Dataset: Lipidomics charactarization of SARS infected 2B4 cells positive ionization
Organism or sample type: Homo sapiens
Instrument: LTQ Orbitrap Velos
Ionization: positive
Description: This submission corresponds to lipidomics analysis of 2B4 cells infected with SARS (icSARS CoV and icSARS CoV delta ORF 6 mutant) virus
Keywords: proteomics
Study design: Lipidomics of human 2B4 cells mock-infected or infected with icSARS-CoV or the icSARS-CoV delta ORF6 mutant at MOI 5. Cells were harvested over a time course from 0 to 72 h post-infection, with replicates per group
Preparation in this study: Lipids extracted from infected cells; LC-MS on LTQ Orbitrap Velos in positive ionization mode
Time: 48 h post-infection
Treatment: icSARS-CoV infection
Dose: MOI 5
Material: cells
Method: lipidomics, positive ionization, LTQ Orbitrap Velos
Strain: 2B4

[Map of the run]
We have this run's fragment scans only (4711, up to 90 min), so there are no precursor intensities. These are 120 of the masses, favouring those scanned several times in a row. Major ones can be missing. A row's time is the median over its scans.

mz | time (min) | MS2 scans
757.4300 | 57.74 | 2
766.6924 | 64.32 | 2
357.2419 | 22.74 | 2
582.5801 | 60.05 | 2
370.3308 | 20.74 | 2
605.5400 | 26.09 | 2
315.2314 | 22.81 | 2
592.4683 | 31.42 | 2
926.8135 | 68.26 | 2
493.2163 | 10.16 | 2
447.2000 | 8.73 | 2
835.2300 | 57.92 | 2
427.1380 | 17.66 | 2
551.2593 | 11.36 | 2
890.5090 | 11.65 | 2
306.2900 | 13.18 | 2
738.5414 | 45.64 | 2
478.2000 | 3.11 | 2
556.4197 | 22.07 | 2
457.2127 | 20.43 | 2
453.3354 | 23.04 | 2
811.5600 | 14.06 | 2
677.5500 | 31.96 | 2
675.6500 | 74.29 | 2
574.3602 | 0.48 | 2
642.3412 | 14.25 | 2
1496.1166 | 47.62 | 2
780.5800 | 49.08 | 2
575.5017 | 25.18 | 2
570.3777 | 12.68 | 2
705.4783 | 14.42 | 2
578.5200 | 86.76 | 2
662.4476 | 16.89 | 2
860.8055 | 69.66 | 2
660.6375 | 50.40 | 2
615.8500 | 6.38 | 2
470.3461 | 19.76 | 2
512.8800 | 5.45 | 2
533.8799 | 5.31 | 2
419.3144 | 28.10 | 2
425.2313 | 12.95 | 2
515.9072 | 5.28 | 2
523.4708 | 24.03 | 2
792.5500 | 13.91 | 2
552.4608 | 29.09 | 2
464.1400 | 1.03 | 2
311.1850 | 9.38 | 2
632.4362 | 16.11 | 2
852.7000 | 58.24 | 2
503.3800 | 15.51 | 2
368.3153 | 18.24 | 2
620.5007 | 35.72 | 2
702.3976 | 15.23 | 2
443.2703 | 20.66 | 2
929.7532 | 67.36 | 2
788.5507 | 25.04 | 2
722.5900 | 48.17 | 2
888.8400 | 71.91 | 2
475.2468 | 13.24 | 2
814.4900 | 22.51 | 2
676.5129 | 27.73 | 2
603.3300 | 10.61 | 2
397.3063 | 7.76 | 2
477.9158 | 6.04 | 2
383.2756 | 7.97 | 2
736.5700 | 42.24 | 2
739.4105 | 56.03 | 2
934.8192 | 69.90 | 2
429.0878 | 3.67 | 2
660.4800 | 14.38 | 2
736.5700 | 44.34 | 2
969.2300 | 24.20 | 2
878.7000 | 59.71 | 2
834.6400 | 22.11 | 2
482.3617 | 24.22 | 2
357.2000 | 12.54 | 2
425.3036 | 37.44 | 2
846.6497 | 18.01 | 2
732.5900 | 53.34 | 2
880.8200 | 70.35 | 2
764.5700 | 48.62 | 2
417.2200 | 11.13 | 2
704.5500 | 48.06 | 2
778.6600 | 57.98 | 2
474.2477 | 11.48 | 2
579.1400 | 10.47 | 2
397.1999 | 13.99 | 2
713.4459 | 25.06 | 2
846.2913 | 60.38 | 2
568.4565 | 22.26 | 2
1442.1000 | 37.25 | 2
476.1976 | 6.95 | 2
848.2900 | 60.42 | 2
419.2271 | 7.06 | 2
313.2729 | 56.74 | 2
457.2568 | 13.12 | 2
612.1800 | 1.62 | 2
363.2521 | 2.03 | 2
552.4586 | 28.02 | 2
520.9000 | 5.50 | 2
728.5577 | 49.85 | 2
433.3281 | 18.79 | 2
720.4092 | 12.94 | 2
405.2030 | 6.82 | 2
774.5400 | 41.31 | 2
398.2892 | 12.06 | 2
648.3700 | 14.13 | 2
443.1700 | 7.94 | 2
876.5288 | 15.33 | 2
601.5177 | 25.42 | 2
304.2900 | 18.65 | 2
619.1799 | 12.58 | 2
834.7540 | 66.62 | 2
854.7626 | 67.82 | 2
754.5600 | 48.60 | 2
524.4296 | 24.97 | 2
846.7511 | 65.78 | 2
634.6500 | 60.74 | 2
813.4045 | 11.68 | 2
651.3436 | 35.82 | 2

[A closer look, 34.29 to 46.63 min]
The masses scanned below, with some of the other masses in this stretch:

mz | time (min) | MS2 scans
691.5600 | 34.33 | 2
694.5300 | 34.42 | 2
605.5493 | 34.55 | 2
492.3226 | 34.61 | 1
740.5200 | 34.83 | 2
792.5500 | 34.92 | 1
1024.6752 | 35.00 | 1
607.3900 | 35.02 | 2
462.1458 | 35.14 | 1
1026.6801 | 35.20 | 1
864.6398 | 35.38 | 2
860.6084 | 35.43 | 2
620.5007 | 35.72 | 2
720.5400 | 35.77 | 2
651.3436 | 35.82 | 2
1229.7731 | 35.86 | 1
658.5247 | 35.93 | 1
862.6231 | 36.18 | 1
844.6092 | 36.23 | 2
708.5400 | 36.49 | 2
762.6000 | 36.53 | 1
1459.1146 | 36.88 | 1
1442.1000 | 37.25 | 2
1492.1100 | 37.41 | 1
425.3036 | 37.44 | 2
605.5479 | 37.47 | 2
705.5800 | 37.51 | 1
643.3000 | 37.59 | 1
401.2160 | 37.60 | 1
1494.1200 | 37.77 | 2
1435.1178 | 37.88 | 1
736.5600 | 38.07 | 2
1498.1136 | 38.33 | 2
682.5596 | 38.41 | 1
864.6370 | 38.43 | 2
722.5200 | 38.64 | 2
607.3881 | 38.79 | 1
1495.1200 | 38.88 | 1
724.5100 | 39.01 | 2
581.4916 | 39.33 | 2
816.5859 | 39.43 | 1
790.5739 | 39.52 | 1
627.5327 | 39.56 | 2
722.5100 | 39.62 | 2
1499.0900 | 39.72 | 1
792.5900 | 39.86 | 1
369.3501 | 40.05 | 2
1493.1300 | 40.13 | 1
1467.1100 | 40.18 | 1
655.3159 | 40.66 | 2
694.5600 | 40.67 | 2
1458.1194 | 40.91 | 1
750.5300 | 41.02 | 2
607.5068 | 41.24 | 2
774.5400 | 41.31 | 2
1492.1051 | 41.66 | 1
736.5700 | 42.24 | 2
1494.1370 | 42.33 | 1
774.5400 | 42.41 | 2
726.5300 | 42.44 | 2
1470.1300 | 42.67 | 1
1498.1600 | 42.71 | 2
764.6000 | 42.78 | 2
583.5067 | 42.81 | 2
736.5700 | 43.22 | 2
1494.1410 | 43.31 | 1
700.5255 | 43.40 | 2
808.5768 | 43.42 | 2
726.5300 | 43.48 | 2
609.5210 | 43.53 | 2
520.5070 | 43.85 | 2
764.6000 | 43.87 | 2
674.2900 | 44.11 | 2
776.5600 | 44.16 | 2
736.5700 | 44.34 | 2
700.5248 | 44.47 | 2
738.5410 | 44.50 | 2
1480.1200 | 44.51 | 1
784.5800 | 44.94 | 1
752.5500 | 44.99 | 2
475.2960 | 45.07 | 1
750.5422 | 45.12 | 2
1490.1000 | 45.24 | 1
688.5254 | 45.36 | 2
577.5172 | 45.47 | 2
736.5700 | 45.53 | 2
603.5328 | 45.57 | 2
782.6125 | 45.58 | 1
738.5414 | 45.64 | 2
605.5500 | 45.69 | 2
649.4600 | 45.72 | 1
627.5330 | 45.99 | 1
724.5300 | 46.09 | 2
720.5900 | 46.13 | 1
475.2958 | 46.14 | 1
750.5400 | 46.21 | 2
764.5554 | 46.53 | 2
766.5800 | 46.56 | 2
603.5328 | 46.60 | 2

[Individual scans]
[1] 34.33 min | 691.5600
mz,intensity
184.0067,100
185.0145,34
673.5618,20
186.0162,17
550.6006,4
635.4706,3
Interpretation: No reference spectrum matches. Ranked ion formulas (unconfirmed): C39H80O7P+ 0.09.

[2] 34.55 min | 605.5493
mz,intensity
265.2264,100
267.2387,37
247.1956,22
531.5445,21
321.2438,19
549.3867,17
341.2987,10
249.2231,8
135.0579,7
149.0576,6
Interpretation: Ion formula C39H73O4+; adduct and structure open. A better scan would help confirm this. Some main peaks are unassigned, so the spectrum may be mixed.

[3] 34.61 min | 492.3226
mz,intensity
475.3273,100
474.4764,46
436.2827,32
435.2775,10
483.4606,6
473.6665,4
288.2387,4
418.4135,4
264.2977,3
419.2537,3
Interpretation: Tentative composition C28H47NO4P+. Another ion of the same compound would help confirm this. Some main peaks are unassigned, so the spectrum may be mixed.

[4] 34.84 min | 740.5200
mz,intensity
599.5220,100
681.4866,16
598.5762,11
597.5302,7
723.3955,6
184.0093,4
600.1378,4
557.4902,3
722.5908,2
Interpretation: Tentative composition C41H75NO8P+.

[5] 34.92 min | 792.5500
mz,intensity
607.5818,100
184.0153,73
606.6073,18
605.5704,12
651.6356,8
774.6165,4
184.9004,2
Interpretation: Tentative composition C45H79NO8P+. Estimated probability 0.64.
Assigned peaks:
- 607.5818 C43H75O+
- 606.6073 C44H78+•
- 184.0153 C7H7NO3P+

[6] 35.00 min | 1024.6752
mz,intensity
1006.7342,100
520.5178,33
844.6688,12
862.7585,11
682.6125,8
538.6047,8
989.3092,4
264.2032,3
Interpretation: Tentative composition C52H98NO18+. Some main peaks are unassigned, so the spectrum may be mixed.

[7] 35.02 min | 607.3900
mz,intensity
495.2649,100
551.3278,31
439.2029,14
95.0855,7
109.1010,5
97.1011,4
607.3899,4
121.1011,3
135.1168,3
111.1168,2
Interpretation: C38H56O4P+; most likely C38H55O4P as [M+H]+. No structure assigned. Estimated probability 0.81.
Assigned peaks:
- 607.3899 precursor
- 551.3278 C34H48O4P+ (C4H8 lost)
- 495.2649 C30H40O4P+
- 439.2029 C26H32O4P+
- 109.1010 C8H13+
- 95.0855 C7H11+
Ranked candidates for C38H55O4P [M+H]+:
- CC(C)(C)c1ccc(OP(=O)(Oc2ccc(C(C)(C)C)cc2C(C)(C)C)Oc2ccc(C(C)(C)C)cc2C(C)(C)C)cc1 (in silico) (0.15)
- (2-tert-butylphenyl) bis(2,4-ditert-butylphenyl) phosphate, CC(C)(C)c1ccc(OP(=O)(Oc2ccccc2C(C)(C)C)Oc2ccc(C(C)(C)C)cc2C(C)(C)C)c(C(C)(C)C)c1 (0.06)
- none of these (0.79)

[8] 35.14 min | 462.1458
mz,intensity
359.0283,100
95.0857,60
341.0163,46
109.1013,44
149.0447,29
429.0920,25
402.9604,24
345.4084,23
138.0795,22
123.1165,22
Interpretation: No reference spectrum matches. No confident formula. By mass alone: 123.1165 C9H15+, 109.1013 C8H13+, 95.0857 C7H11+.

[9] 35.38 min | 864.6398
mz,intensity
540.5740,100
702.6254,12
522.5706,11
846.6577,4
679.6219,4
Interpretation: Ion formula C46H90NO13+; adduct and structure open. A better scan would help confirm this.

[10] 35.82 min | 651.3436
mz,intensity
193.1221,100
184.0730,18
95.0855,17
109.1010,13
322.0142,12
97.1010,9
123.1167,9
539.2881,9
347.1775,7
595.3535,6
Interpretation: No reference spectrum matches. No confident formula. By mass alone: 123.1167 C9H15+, 109.1010 C8H13+, 97.1010 C7H13+, 95.0855 C7H11+.

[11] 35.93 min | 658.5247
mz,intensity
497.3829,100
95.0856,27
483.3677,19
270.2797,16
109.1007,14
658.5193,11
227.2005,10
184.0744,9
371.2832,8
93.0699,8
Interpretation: Tentative composition C37H72NO8+. Estimated probability 0.58.
Assigned peaks:
- 658.5193 precursor
- 497.3829 C29H53O6+
- 483.3677 C28H51O6+
- 270.2797 C17H36NO+
- 227.2005 C14H27O2+
- 109.1007 C8H13+
- 95.0856 C7H11+
- 93.0699 C7H9+

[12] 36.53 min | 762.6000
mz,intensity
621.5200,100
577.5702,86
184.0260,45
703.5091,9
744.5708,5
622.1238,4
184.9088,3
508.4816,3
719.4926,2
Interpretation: A weak lead: PC 34:0, C42H84NO8P, [M+H]+. A better scan would help confirm this. Estimated probability 0.67.
Assigned peaks:
- 621.5200 C35H74O6P+

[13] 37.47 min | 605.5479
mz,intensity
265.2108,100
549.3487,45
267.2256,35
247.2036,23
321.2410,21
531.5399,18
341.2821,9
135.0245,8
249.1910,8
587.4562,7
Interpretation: Ion formula C39H73O4+; adduct and structure open. A better scan would help confirm this.

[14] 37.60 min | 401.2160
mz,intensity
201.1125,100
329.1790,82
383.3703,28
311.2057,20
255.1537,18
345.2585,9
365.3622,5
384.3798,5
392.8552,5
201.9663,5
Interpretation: Tentative composition C20H33O8+. Some main peaks are unassigned, so the spectrum may be mixed.

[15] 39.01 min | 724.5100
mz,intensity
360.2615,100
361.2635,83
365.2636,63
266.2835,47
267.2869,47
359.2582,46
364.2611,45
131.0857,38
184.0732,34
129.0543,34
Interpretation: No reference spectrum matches. No confident formula. By mass alone: 131.0857 C10H11+, 129.0543 C6H9O3+.

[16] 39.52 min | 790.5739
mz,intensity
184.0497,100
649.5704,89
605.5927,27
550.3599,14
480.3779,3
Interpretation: Tentative composition C46H81NO7P+. A better scan would help confirm this. Estimated probability 0.81.

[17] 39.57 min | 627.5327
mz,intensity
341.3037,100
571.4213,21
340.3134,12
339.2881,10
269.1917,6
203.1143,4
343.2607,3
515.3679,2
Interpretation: C41H71O4+; most likely C41H72O5 as [M+H-H2O]+. No structure assigned. A better scan would help confirm this. Estimated probability 0.83.
Assigned peaks:
- 341.3037 C21H41O3+
- 340.3134 C25H40+•
- 339.2881 C21H39O3+

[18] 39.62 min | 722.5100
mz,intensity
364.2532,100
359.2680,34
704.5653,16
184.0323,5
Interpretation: Ion formula C41H73NO7P+; adduct and structure open. A better scan would help confirm this. Estimated probability 0.96.

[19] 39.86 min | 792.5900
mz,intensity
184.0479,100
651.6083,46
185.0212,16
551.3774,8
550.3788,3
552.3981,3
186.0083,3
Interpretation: Tentative composition C46H83NO7P+. A better scan would help confirm this.

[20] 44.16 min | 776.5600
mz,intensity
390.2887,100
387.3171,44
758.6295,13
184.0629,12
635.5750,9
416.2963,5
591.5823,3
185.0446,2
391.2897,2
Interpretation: Ion formula C45H79NO7P+; adduct and structure open. A better scan would help confirm this. Estimated probability 0.97.
Assigned peaks:
- 635.5750 C44H75O2+

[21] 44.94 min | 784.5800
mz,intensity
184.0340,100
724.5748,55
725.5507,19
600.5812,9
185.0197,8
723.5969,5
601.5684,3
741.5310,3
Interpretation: Tentative composition C44H83NO8P+. A better scan would help confirm this.

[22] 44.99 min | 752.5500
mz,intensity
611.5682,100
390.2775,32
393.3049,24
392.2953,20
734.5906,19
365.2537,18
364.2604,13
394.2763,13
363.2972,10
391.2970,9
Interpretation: Tentative composition C43H77NO7P+. The selected precursor is its M+2 isotope peak. Estimated probability 0.66.

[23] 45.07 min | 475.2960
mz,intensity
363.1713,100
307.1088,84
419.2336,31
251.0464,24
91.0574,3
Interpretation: C28H44O4P+; most likely C28H43O4P as [M+H]+. No structure assigned. Estimated probability 0.99. Likely class: Organic phosphoric acids and derivatives.
Assigned peaks:
- 419.2336 C24H36O4P+ (C4H8 lost)
- 363.1713 C20H28O4P+
- 307.1088 C16H20O4P+
- 251.0464 C12H12O4P+
Ranked candidates for C28H43O4P [M+H]+:
- bis(2,4-ditert-butylphenyl) hydrogen phosphate, CC(C)(C)c1ccc(OP(=O)(O)Oc2ccc(C(C)(C)C)cc2C(C)(C)C)c(C(C)(C)C)c1 (0.36)
- none of these (0.64)

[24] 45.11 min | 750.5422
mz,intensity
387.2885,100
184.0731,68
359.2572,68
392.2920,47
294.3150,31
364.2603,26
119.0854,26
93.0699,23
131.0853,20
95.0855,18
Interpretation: Ion formula C43H77NO7P+; adduct and structure open. Estimated probability 1.00.
Assigned peaks:
- 392.2920 C20H43NO4P+
- 387.2885 C25H39O3+
- 364.2603 C18H39NO4P+
- 359.2572 C23H35O3+
- 294.3150 C20H40N+
- 184.0731 C5H15NO4P+
- 131.0853 C10H11+
- 119.0854 C9H11+
- 95.0855 C7H11+
- 93.0699 C7H9+

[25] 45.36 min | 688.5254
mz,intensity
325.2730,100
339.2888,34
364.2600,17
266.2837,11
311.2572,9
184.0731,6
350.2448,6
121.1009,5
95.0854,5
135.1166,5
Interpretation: C38H75NO7P+; most likely C38H74NO7P as [M+H]+. No structure assigned. Estimated probability 1.00. Likely class: Glycerophospholipids.
Assigned peaks:
- 364.2600 C18H39NO4P+
- 350.2448 C17H37NO4P+
- 339.2888 C21H39O3+
- 325.2730 C20H37O3+
- 311.2572 C19H35O3+
- 266.2837 C18H36N+
- 184.0731 C5H15NO4P+
- 135.1166 C10H15+
- 121.1009 C9H13+
- 95.0854 C7H11+

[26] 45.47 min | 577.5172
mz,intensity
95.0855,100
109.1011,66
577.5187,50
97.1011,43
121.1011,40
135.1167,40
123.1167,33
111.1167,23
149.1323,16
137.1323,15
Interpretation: Ion formula C37H69O4+; adduct and structure open. Estimated probability 1.00.
Assigned peaks:
- 577.5187 precursor
- 149.1323 C11H17+
- 137.1323 C10H17+
- 135.1167 C10H15+
- 123.1167 C9H15+
- 121.1011 C9H13+
- 111.1167 C8H15+
- 109.1011 C8H13+
- 97.1011 C7H13+
- 95.0855 C7H11+

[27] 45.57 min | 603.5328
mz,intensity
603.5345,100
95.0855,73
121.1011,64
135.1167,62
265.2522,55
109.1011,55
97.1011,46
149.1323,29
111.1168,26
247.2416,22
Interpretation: C39H71O4+; most likely C39H72O5 as [M+H-H2O]+. No structure assigned. Estimated probability 0.96.
Assigned peaks:
- 603.5345 precursor
- 265.2522 C18H33O+
- 247.2416 C18H31+
- 149.1323 C11H17+
- 135.1167 C10H15+
- 121.1011 C9H13+
- 111.1168 C8H15+
- 109.1011 C8H13+
- 97.1011 C7H13+
- 95.0855 C7H11+

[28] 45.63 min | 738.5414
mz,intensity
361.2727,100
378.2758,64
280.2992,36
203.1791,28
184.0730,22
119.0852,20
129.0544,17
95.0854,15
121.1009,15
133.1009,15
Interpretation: Ion formula C42H77NO7P+; adduct and structure open. Estimated probability 1.00.
Assigned peaks:
- 378.2758 C19H41NO4P+
- 361.2727 C23H37O3+
- 280.2992 C19H38N+
- 203.1791 C15H23+
- 184.0730 C5H15NO4P+
- 133.1009 C10H13+
- 129.0544 C6H9O3+
- 121.1009 C9H13+
- 119.0852 C9H11+
- 95.0854 C7H11+

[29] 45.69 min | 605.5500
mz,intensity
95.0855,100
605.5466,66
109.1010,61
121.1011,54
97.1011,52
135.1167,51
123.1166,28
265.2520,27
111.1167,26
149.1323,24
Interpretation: Ion formula C39H73O4+; adduct and structure open. Estimated probability 1.00.
Assigned peaks:
- 605.5466 precursor
- 265.2520 C18H33O+
- 149.1323 C11H17+
- 135.1167 C10H15+
- 123.1166 C9H15+
- 121.1011 C9H13+
- 111.1167 C8H15+
- 109.1010 C8H13+
- 97.1011 C7H13+
- 95.0855 C7H11+

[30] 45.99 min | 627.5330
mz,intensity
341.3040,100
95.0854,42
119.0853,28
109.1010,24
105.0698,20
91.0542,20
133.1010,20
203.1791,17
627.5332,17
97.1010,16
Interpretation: C41H71O4+; most likely C41H72O5 as [M+H-H2O]+. No structure assigned. Estimated probability 0.95.
Assigned peaks:
- 627.5332 precursor
- 341.3040 C21H41O3+
- 203.1791 C15H23+
- 133.1010 C10H13+
- 119.0853 C9H11+
- 109.1010 C8H13+
- 105.0698 C8H9+
- 97.1010 C7H13+
- 95.0854 C7H11+
- 91.0542 C7H7+

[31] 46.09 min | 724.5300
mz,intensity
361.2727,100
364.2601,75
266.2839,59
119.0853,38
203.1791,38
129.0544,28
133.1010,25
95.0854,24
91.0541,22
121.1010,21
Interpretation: Ion formula C41H75NO7P+; adduct and structure open. Estimated probability 1.00.
Assigned peaks:
- 364.2601 C18H39NO4P+
- 361.2727 C23H37O3+
- 266.2839 C18H36N+
- 203.1791 C15H23+
- 133.1010 C10H13+
- 129.0544 C6H9O3+
- 121.1010 C9H13+
- 119.0853 C9H11+
- 95.0854 C7H11+
- 91.0541 C7H7+

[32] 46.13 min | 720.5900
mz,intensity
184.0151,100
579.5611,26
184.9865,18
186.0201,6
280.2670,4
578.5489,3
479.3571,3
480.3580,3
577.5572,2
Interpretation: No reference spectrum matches. Ranked ion formulas (unconfirmed): C40H83NO7P+ 0.53. Top candidate: [M+H]+ of C40H82NO7P.

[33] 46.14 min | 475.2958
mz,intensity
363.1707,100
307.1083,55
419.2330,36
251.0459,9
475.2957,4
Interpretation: C28H44O4P+; most likely C28H43O4P as [M+H]+. No structure assigned. Estimated probability 0.99. Likely class: Organic phosphoric acids and derivatives.
Assigned peaks:
- 475.2957 precursor
- 419.2330 C24H36O4P+ (C4H8 lost)
- 363.1707 C20H28O4P+
- 307.1083 C16H20O4P+
- 251.0459 C12H12O4P+
Ranked candidates for C28H43O4P [M+H]+:
- bis(2,4-ditert-butylphenyl) hydrogen phosphate, CC(C)(C)c1ccc(OP(=O)(O)Oc2ccc(C(C)(C)C)cc2C(C)(C)C)c(C(C)(C)C)c1 (0.36)
- none of these (0.64)

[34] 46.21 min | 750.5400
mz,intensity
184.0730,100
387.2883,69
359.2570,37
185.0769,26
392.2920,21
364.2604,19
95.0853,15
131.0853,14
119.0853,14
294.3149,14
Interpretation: Ion formula C43H77NO7P+; adduct and structure open. Estimated probability 1.00. Likely class: Glycerophospholipids.
Assigned peaks:
- 392.2920 C20H43NO4P+
- 387.2883 C25H39O3+
- 364.2604 C18H39NO4P+
- 359.2570 C23H35O3+
- 294.3149 C20H40N+
- 184.0730 C5H15NO4P+
- 131.0853 C10H11+
- 119.0853 C9H11+
- 95.0853 C7H11+

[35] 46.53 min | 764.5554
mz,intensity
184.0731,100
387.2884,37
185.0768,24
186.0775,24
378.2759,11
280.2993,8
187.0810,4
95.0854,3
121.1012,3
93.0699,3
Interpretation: ether phosphatidylcholine; PC O-36:6; C44H78NO7P; [M+H]+.
Assigned peaks:
- 387.2884 C25H39O3+
- 378.2759 C19H41NO4P+
- 280.2993 C19H38N+
- 184.0731 C5H15NO4P+

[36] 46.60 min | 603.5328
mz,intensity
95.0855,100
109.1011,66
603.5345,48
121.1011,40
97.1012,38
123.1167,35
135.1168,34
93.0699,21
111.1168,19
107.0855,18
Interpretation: C39H71O4+; most likely C39H72O5 as [M+H-H2O]+. No structure assigned. Estimated probability 0.92.
Assigned peaks:
- 603.5345 precursor
- 135.1168 C10H15+
- 123.1167 C9H15+
- 121.1011 C9H13+
- 111.1168 C8H15+
- 109.1011 C8H13+
- 107.0855 C8H11+
- 97.1012 C7H13+
- 95.0855 C7H11+
- 93.0699 C7H9+

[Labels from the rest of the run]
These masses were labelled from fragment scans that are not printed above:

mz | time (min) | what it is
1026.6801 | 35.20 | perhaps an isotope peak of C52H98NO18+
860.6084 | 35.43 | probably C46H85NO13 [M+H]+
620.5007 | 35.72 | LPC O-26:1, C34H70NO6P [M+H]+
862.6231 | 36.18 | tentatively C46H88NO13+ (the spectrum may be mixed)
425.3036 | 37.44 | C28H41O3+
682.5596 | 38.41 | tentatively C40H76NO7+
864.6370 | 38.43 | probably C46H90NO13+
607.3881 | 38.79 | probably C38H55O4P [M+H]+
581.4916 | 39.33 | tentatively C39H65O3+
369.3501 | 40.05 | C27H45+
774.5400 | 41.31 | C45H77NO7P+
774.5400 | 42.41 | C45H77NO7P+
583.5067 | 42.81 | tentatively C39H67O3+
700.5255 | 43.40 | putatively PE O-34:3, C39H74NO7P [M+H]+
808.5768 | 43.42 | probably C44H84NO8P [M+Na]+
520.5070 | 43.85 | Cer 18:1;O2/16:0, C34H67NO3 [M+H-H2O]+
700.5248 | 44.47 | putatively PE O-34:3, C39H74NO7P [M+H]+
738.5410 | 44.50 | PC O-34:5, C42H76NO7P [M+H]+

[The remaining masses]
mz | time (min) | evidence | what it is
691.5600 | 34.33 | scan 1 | no label
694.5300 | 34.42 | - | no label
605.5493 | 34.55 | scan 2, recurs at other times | probably C39H73O4+ (the spectrum may be mixed) (perhaps background, or a peak's tail)
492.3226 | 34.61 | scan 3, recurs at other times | tentatively C28H47NO4P+ (the spectrum may be mixed) (perhaps background, or a peak's tail)
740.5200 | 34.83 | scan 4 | tentatively C41H75NO8P+
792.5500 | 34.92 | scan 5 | tentatively C45H79NO8P+
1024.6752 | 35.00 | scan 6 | tentatively C52H98NO18+ (the spectrum may be mixed)
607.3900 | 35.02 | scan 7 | probably C38H55O4P [M+H]+
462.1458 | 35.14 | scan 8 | no label
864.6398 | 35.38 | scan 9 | probably C46H90NO13+
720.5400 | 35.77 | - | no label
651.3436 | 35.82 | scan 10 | no label
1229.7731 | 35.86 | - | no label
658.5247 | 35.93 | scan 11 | tentatively C37H72NO8+
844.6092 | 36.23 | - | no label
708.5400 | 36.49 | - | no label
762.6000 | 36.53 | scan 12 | tentatively PC 34:0, C42H84NO8P [M+H]+
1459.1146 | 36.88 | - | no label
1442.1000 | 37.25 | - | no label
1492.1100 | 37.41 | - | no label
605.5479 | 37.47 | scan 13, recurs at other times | probably C39H73O4+ (perhaps background, or a peak's tail)
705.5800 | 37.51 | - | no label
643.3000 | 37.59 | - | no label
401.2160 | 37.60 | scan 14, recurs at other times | tentatively C20H33O8+ (the spectrum may be mixed) (perhaps background, or a peak's tail)
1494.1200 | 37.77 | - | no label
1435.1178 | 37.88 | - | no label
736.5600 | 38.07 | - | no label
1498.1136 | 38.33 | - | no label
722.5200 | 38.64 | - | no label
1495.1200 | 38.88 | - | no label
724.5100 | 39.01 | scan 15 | no label
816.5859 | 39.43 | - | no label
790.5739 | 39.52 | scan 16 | tentatively C46H81NO7P+
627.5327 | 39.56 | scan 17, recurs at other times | probably C41H72O5 [M+H-H2O]+ (perhaps background, or a peak's tail)
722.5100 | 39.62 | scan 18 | probably C41H73NO7P+
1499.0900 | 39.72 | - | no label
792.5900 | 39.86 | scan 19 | tentatively C46H83NO7P+
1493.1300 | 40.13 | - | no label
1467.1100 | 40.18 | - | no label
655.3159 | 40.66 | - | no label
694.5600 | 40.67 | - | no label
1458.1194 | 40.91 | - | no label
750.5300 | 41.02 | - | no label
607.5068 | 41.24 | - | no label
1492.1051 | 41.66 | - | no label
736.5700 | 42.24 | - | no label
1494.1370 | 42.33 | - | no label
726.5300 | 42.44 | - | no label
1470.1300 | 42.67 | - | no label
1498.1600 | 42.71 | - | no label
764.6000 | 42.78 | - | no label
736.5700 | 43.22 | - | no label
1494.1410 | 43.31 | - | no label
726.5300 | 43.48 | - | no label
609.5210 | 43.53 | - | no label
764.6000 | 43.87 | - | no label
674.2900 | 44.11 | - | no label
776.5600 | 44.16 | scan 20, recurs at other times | probably C45H79NO7P+ (perhaps background, or a peak's tail)
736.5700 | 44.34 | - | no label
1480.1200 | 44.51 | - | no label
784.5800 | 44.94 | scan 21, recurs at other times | tentatively C44H83NO8P+ (perhaps background, or a peak's tail)
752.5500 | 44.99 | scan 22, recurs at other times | perhaps an isotope peak of C43H77NO7P+ (perhaps background, or a peak's tail)
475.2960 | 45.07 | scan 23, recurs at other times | probably C28H43O4P [M+H]+ (perhaps background, or a peak's tail)
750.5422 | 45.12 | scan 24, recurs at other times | C43H77NO7P+ (perhaps background, or a peak's tail)
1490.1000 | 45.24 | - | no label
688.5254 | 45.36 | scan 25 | probably C38H74NO7P [M+H]+
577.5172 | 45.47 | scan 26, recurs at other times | C37H69O4+ (perhaps background, or a peak's tail)
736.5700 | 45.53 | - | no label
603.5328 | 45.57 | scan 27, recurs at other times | probably C39H72O5 [M+H-H2O]+ (perhaps background, or a peak's tail)
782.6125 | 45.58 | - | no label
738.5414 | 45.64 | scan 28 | C42H77NO7P+
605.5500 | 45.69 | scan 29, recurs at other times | C39H73O4+ (perhaps background, or a peak's tail)
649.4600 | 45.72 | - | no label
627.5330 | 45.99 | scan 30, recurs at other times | probably C41H72O5 [M+H-H2O]+ (perhaps background, or a peak's tail)
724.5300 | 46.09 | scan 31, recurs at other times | C41H75NO7P+ (perhaps background, or a peak's tail)
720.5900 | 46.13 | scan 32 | no label
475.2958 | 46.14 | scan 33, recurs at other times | probably C28H43O4P [M+H]+ (perhaps background, or a peak's tail)
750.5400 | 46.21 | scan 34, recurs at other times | C43H77NO7P+ (perhaps background, or a peak's tail)
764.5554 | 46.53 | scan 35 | PC O-36:6, C44H78NO7P [M+H]+
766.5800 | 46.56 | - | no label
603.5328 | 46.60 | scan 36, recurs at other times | probably C39H72O5 [M+H-H2O]+ (perhaps background, or a peak's tail)